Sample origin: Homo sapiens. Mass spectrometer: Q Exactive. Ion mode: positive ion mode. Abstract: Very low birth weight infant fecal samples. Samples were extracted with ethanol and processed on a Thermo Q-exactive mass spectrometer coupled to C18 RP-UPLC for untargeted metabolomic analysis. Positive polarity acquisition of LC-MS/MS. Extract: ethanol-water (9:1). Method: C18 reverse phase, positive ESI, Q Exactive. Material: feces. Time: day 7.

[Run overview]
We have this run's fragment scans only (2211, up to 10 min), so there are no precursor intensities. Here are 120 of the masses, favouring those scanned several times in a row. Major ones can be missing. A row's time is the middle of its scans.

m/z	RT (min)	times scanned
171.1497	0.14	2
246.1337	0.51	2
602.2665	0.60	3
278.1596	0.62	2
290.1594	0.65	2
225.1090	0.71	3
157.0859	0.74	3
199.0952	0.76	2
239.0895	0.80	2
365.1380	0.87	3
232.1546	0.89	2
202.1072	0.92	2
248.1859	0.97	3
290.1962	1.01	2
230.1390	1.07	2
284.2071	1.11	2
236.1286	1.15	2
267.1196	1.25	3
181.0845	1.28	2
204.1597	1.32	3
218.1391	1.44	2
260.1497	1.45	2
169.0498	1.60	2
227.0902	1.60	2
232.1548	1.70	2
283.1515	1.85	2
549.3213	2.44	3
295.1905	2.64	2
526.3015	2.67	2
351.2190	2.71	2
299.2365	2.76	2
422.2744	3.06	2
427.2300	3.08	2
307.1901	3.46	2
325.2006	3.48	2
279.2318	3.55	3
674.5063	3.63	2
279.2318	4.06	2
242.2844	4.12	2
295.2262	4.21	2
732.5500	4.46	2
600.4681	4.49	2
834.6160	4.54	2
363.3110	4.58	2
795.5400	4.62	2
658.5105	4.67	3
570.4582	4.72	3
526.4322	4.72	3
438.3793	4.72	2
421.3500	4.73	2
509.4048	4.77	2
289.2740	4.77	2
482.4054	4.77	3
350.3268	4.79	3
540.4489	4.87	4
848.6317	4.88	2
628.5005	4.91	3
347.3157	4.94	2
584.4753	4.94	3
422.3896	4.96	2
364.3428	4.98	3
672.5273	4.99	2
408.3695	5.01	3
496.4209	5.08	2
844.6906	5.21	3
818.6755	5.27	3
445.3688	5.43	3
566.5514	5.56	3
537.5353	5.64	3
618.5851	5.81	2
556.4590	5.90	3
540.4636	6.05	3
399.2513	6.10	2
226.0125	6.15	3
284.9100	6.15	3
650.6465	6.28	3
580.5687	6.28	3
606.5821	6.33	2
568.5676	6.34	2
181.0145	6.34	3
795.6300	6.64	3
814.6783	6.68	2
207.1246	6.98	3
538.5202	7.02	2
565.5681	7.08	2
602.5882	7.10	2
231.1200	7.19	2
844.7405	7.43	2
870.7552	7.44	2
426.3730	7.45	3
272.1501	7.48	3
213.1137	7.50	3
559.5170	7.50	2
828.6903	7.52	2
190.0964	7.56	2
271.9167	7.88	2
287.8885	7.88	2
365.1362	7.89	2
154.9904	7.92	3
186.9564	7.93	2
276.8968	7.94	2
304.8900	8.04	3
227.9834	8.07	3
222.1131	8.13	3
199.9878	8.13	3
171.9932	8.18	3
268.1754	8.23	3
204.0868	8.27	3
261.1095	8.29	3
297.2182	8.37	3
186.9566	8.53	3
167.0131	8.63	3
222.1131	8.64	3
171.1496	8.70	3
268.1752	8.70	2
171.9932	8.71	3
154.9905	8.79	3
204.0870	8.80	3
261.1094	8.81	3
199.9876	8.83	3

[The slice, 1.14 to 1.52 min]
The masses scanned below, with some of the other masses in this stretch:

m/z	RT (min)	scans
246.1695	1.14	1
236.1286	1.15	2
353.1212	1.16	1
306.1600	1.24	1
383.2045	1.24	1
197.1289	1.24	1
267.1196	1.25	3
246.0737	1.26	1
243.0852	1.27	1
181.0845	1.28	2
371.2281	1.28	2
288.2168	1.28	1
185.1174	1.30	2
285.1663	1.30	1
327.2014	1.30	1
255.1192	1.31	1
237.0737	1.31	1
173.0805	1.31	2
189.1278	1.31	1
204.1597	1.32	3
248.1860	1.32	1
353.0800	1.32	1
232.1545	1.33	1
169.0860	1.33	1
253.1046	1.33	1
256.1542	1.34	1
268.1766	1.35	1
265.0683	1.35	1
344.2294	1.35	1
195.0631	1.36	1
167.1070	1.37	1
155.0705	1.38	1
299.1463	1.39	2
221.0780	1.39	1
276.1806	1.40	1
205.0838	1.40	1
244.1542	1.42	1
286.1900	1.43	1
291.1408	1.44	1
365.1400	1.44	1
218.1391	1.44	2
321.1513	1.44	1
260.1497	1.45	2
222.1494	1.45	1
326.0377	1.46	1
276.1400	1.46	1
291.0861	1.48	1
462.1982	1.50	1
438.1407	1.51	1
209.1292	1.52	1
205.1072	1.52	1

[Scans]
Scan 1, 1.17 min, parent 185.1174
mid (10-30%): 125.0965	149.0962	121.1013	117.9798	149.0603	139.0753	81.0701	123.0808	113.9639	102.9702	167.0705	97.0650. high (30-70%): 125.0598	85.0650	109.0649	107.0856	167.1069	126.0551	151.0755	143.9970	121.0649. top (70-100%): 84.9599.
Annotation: Ion C10H17O3+, likely [M+H]+ of C10H16O3; structure open.
Annotated peaks: 81.0701 C6H9+ | 85.0650 C5H9O+ | 97.0650 C6H9O+ | 107.0856 C8H11+ | 109.0649 C7H9O+ | 121.0649 C8H9O+ | 121.1013 C9H13+ | 123.0808 C8H11O+ | 125.0598 C7H9O2+ | 125.0965 C8H13O+ | 139.0753 C8H11O2+ | 149.0962 C10H13O+ | 151.0755 C9H11O2+ | 167.1069 C10H15O2+

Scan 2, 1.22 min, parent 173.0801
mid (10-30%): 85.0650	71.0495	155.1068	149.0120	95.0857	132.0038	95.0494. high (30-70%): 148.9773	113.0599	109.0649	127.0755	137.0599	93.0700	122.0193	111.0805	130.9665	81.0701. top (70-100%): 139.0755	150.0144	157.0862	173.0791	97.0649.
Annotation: Losses from the precursor: 2 H2O to 137.0599, CH2O2 to 127.0755, C2H4O2 to 113.0599, CH2O2 + H2O to 109.0649. By mass alone: 157.0862 C8H13O3+, 113.0599 C6H9O2+, 97.0649 C6H9O+, 95.0857 C7H11+, 95.0494 C6H7O+, 93.0700 C7H9+, 85.0650 C5H9O+, 81.0701 C6H9+, 71.0495 C4H7O+. Formula: undetermined. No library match.

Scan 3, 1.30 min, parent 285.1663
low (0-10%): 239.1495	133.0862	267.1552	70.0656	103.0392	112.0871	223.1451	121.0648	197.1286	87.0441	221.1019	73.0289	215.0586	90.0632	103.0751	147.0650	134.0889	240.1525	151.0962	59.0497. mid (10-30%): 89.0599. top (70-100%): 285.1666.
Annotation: Losses from the precursor: H2O to 267.1552. Formula candidates: C10H25N2O7+, score 0.82. The first would be C10H24N2O7 as [M+H]+. Assuming C10H25N2O7+: assigned ions: 267.1552 C10H23N2O6+, 221.1019 C9H17O6+, 151.0962 C6H15O4+, 147.0650 C6H11O4+, 133.0862 C6H13O3+, 121.0648 C8H9O+, 103.0751 C5H11O2+, 103.0392 C4H7O3+, 89.0599 C4H9O2+, 87.0441 C4H7O2+, 73.0289 C3H5O2+, 70.0656 C4H8N+, 59.0497 C3H7O+. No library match.

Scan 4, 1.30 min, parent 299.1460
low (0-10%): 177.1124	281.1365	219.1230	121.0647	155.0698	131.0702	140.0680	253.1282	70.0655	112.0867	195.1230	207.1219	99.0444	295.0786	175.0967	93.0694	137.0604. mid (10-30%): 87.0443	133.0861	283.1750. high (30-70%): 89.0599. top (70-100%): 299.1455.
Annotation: Ion formula probably C13H24NaO6+. This scan alone may not settle the call.
Annotated peaks: 87.0443 C4H7O2+ | 89.0599 C4H9O2+ | 121.0647 C8H9O+ | 131.0702 C6H11O3+ | 133.0861 C6H13O3+ | 155.0698 C8H11O3+ | 177.1124 C8H17O4+ | 219.1230 C10H19O5+ | 281.1365 C13H22NaO5+ | 299.1455 C13H24NaO6+ (precursor)

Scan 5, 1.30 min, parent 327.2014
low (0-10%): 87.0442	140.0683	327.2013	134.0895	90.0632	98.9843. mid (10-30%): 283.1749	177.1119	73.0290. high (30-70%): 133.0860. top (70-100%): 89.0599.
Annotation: Tentatively heptaethylene glycol, OCCOCCOCCOCCOCCOCCOCCO (C14H30O8, [M+H]+). Likely class: Organooxygen compounds.
Annotated peaks: 73.0290 C3H5O2+ | 87.0442 C4H7O2+ | 89.0599 C4H9O2+ | 133.0860 C6H13O3+ | 177.1119 C8H17O4+ | 283.1749 C12H27O7+ | 327.2013 C14H31O8+ (precursor)
Structure candidates for C14H30O8 [M+H]+, most likely first: heptaethylene glycol, OCCOCCOCCOCCOCCOCCOCCO 0.59 | none of these 0.41

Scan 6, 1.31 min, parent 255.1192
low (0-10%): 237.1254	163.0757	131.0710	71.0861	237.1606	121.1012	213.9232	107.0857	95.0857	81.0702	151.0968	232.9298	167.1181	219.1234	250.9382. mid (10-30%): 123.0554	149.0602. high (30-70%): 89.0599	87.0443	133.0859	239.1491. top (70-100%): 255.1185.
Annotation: By mass alone: 131.0710 C6H11O3+, 95.0857 C7H11+, 89.0599 C4H9O2+, 87.0443 C4H7O2+, 81.0702 C6H9+, 71.0861 C5H11+. Formula: undetermined. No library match.

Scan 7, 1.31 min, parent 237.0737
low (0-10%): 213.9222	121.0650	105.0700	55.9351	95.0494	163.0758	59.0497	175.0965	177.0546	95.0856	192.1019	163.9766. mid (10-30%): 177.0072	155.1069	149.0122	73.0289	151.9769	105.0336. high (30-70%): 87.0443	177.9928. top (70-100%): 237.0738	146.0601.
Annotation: Ion formula probably C10H14NaO5+. This scan alone may not settle the call.

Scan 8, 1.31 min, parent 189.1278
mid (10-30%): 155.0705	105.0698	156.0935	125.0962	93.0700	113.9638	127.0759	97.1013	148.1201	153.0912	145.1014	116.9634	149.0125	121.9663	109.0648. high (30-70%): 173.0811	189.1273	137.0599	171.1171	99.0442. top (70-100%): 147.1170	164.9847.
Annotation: Ion formula probably C13H17O+. Some main peaks are unassigned, so the spectrum may be mixed.

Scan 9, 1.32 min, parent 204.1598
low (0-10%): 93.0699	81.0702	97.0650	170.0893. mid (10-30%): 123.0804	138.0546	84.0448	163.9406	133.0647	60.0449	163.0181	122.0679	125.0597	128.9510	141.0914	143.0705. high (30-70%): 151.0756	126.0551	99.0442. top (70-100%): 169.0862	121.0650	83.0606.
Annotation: The ion is C10H22NO3+. This scan alone may not settle the call. Some main peaks are unassigned, so the spectrum may be mixed.

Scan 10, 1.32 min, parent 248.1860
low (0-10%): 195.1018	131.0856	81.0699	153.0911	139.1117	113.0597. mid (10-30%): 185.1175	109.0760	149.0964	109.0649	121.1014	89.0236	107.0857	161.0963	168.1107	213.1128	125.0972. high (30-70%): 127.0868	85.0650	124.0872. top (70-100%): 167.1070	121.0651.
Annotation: Ion formula probably C12H26NO4+.
Annotated peaks: 81.0699 C6H9+ | 85.0650 C5H9O+ | 89.0236 C3H5O3+ | 107.0857 C8H11+ | 109.0649 C7H9O+ | 113.0597 C6H9O2+ | 121.0651 C8H9O+ | 121.1014 C9H13+ | 125.0972 C8H13O+ | 131.0856 C10H11+ | 139.1117 C9H15O+ | 149.0964 C10H13O+ | 153.0911 C9H13O2+ | 167.1070 C10H15O2+ | 185.1175 C10H17O3+

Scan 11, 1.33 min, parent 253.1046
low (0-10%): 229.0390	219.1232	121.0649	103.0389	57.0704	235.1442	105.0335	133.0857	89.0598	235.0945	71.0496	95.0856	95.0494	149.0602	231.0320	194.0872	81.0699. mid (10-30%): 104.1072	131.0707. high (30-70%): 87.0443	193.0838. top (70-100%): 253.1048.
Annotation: Ion formula probably C11H18NaO5+.
Annotated peaks: 57.0704 C4H9+ | 87.0443 C4H7O2+ | 89.0598 C4H9O2+ | 103.0389 C4H7O3+ | 105.0335 C7H5O+ | 121.0649 C8H9O+ | 131.0707 C6H11O3+ | 133.0857 C6H13O3+ | 193.0838 C9H14NaO3+ | 253.1048 C11H18NaO5+ (precursor)

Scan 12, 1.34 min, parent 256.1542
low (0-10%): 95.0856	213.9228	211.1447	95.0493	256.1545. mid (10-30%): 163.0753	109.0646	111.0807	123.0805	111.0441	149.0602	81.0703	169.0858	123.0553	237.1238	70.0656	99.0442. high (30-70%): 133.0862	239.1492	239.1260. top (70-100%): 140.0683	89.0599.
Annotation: Ion formula probably C13H22NO4+. Another ion of the same compound would help confirm this.
Annotated peaks: 81.0703 C6H9+ | 89.0599 C4H9O2+ | 95.0493 C6H7O+ | 95.0856 C7H11+ | 99.0442 C5H7O2+ | 109.0646 C7H9O+ | 111.0441 C6H7O2+ | 111.0807 C7H11O+ | 123.0805 C8H11O+ | 133.0862 C6H13O3+ | 163.0753 C10H11O2+ | 169.0858 C9H13O3+ | 256.1545 C13H22NO4+ (precursor)

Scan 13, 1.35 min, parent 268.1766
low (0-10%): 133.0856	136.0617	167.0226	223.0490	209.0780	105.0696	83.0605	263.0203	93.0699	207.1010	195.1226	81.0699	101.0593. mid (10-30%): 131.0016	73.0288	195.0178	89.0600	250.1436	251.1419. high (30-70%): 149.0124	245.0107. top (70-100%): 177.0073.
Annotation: Ion formula probably C11H26NO6+. This scan alone may not settle the call. Some main peaks are unassigned, so the spectrum may be mixed.

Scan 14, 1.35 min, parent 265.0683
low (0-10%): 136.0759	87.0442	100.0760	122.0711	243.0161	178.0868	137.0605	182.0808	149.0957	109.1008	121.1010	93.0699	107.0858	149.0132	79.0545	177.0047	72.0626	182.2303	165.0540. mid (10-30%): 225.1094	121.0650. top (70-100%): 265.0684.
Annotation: Ion formula probably C11H14NaO6+. This scan alone may not settle the call.

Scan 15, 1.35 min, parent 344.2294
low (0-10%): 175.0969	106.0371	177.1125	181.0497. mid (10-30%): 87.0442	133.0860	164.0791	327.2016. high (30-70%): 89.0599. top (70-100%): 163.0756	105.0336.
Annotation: [M+NH4]+ of C14H30O8, probably heptaethylene glycol, OCCOCCOCCOCCOCCOCCOCCO. Likely class: Organooxygen compounds.
Annotated peaks: 87.0442 C4H7O2+ | 89.0599 C4H9O2+ (piece *CCOCCO) | 105.0336 C7H5O+ | 133.0860 C6H13O3+ (piece *CCOCCOCCO) | 163.0756 C10H11O2+ | 175.0969 C8H15O4+ | 327.2016 C14H31O8+
Structure candidates for C14H30O8 [M+NH4]+, most likely first: heptaethylene glycol, OCCOCCOCCOCCOCCOCCOCCO 0.73 | none of these 0.27

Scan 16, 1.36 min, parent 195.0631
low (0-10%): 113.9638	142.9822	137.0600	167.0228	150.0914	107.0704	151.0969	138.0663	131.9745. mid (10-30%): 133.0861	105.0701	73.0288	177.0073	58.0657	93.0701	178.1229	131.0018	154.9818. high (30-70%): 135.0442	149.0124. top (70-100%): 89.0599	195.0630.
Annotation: Ion formula probably C8H12NaO4+.
Annotated peaks: 73.0288 C3H5O2+ | 89.0599 C4H9O2+ | 93.0701 C7H9+ | 107.0704 C4H11O3+ | 135.0442 C8H7O2+ | 137.0600 C8H9O2+ | 195.0630 C8H12NaO4+ (precursor)

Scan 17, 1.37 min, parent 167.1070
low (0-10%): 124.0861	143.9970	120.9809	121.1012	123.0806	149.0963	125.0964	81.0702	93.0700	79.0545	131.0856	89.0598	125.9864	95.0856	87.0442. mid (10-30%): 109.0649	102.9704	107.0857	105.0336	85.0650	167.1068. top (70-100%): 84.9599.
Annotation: Elutes with scan 1, and the two masses fit one molecule, C10H16O3, as [M+H]+ there and [M+H-H2O]+ here. The ion is then C10H15O2+.

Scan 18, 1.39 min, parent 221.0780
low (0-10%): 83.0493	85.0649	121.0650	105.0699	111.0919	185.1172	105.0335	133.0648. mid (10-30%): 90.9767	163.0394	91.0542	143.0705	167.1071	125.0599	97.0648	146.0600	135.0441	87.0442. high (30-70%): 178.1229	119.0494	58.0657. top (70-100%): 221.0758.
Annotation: By mass alone: 143.0705 C7H11O3+, 125.0599 C7H9O2+, 121.0650 C8H9O+, 105.0699 C8H9+, 91.0542 C7H7+, 87.0442 C4H7O2+, 85.0649 C5H9O+, 83.0493 C5H7O+, 58.0657 C3H8N+. Formula: undetermined. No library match.

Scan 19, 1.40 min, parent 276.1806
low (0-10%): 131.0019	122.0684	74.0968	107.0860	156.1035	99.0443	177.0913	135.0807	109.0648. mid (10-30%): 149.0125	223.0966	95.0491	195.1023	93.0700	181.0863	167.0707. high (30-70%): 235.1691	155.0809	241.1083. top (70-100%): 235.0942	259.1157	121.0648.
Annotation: The ion is C13H26NO5+. This scan alone may not settle the call. Some main peaks are unassigned, so the spectrum may be mixed.

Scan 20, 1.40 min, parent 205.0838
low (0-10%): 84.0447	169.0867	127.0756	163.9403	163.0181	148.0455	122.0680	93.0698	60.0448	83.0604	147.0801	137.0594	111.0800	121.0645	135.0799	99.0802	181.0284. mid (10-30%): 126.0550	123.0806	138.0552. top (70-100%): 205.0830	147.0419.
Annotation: Ion formula probably C10H14NaO3+.
Annotated peaks: 93.0698 C7H9+ | 99.0802 C6H11O+ | 111.0800 C7H11O+ | 121.0645 C8H9O+ | 123.0806 C8H11O+ | 127.0756 C7H11O2+ | 135.0799 C9H11O+ | 137.0594 C8H9O2+ | 147.0419 C7H8NaO2+ | 147.0801 C10H11O+ | 169.0867 C9H13O3+ | 205.0830 C10H14NaO3+ (precursor)
Structure candidates for C10H14O3 [M+Na]+, most likely first: 2,2,6-trimethyl-7,7a-dihydro-3aH-1,3-benzodioxol-4-one, CC1=CC(=O)C2OC(C)(C)OC2C1 0.05 | 2,2-dimethyl-4,4a,8,8a-tetrahydro-1,3-benzodioxin-5-one, CC1(C)OCC2C(=O)C=CCC2O1 0.04 | 2,2,3a-trimethyl-4,7a-dihydro-1,3-benzodioxol-5-one, CC1(C)OC2C=CC(=O)CC2(C)O1 0.03 | none of these 0.88

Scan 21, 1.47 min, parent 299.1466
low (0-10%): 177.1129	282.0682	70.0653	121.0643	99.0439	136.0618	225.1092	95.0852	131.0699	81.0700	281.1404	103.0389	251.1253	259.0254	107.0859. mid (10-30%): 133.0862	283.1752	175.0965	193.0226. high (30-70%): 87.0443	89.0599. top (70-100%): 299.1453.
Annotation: By mass alone: 133.0862 C6H13O3+, 89.0599 C4H9O2+, 87.0443 C4H7O2+, 70.0653 C4H8N+. Formula: undetermined. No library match.

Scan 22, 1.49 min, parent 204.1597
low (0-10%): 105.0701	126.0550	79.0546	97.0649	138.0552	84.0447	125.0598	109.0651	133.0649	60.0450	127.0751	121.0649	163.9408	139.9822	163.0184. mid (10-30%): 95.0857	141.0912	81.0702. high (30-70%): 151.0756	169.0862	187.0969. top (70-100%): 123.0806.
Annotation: Ion C10H22NO3+, likely [M+NH4]+ of C10H18O3; structure open.
Annotated peaks: 79.0546 C6H7+ | 81.0702 C6H9+ | 95.0857 C7H11+ | 97.0649 C6H9O+ | 105.0701 C8H9+ | 123.0806 C8H11O+ | 141.0912 C8H13O2+

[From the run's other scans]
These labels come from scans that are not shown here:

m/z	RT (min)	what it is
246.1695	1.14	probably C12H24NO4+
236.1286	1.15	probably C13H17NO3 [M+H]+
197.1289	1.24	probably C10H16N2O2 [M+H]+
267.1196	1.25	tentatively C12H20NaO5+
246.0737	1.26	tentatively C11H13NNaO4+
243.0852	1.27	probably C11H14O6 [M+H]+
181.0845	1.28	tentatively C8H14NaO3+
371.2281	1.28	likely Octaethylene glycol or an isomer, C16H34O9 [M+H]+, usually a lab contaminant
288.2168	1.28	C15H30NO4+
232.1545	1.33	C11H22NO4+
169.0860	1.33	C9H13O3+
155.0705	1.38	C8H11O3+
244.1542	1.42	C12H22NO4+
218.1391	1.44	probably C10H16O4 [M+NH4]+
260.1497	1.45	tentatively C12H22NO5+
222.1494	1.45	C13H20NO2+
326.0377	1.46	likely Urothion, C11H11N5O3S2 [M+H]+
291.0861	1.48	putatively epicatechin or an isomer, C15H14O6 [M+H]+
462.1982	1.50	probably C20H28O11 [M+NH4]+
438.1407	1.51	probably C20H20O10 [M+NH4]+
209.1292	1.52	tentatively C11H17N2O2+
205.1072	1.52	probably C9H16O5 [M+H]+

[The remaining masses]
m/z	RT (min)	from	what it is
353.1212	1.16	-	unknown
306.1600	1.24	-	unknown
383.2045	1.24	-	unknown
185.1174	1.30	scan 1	probably C10H16O3 [M+H]+
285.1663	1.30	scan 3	unknown
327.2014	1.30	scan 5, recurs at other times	tentatively heptaethylene glycol, C14H30O8 [M+H]+, usually a lab contaminant (perhaps background, or a peak's tail)
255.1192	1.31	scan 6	unknown
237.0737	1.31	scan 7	tentatively C10H14NaO5+
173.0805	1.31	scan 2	unknown
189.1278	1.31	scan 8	tentatively C13H17O+ (the spectrum may be mixed)
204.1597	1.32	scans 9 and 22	probably C10H18O3 [M+NH4]+
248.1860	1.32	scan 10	tentatively C12H26NO4+
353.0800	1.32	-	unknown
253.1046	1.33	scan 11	tentatively C11H18NaO5+
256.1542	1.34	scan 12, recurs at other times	tentatively C13H22NO4+ (perhaps background, or a peak's tail)
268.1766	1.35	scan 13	tentatively C11H26NO6+ (the spectrum may be mixed)
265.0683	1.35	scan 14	tentatively C11H14NaO6+
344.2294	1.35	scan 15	likely heptaethylene glycol, C14H30O8 [M+NH4]+, usually a lab contaminant
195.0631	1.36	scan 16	tentatively C8H12NaO4+
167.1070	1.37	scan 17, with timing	probably [M+H-H2O]+ of the molecule that gives 185.1174 (C10H16O3)
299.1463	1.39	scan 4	tentatively C13H24NaO6+
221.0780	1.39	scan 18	unknown
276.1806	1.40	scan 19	probably C13H26NO5+ (the spectrum may be mixed)
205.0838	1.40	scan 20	tentatively C10H14NaO3+
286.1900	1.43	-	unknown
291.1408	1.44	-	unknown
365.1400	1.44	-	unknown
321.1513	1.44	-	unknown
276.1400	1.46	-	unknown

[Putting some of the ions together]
- At 1.30 min, 2 masses probably come from one molecule, C10H16O3: 185.1174 [M+H]+ and 167.1070 [M+H-H2O]+.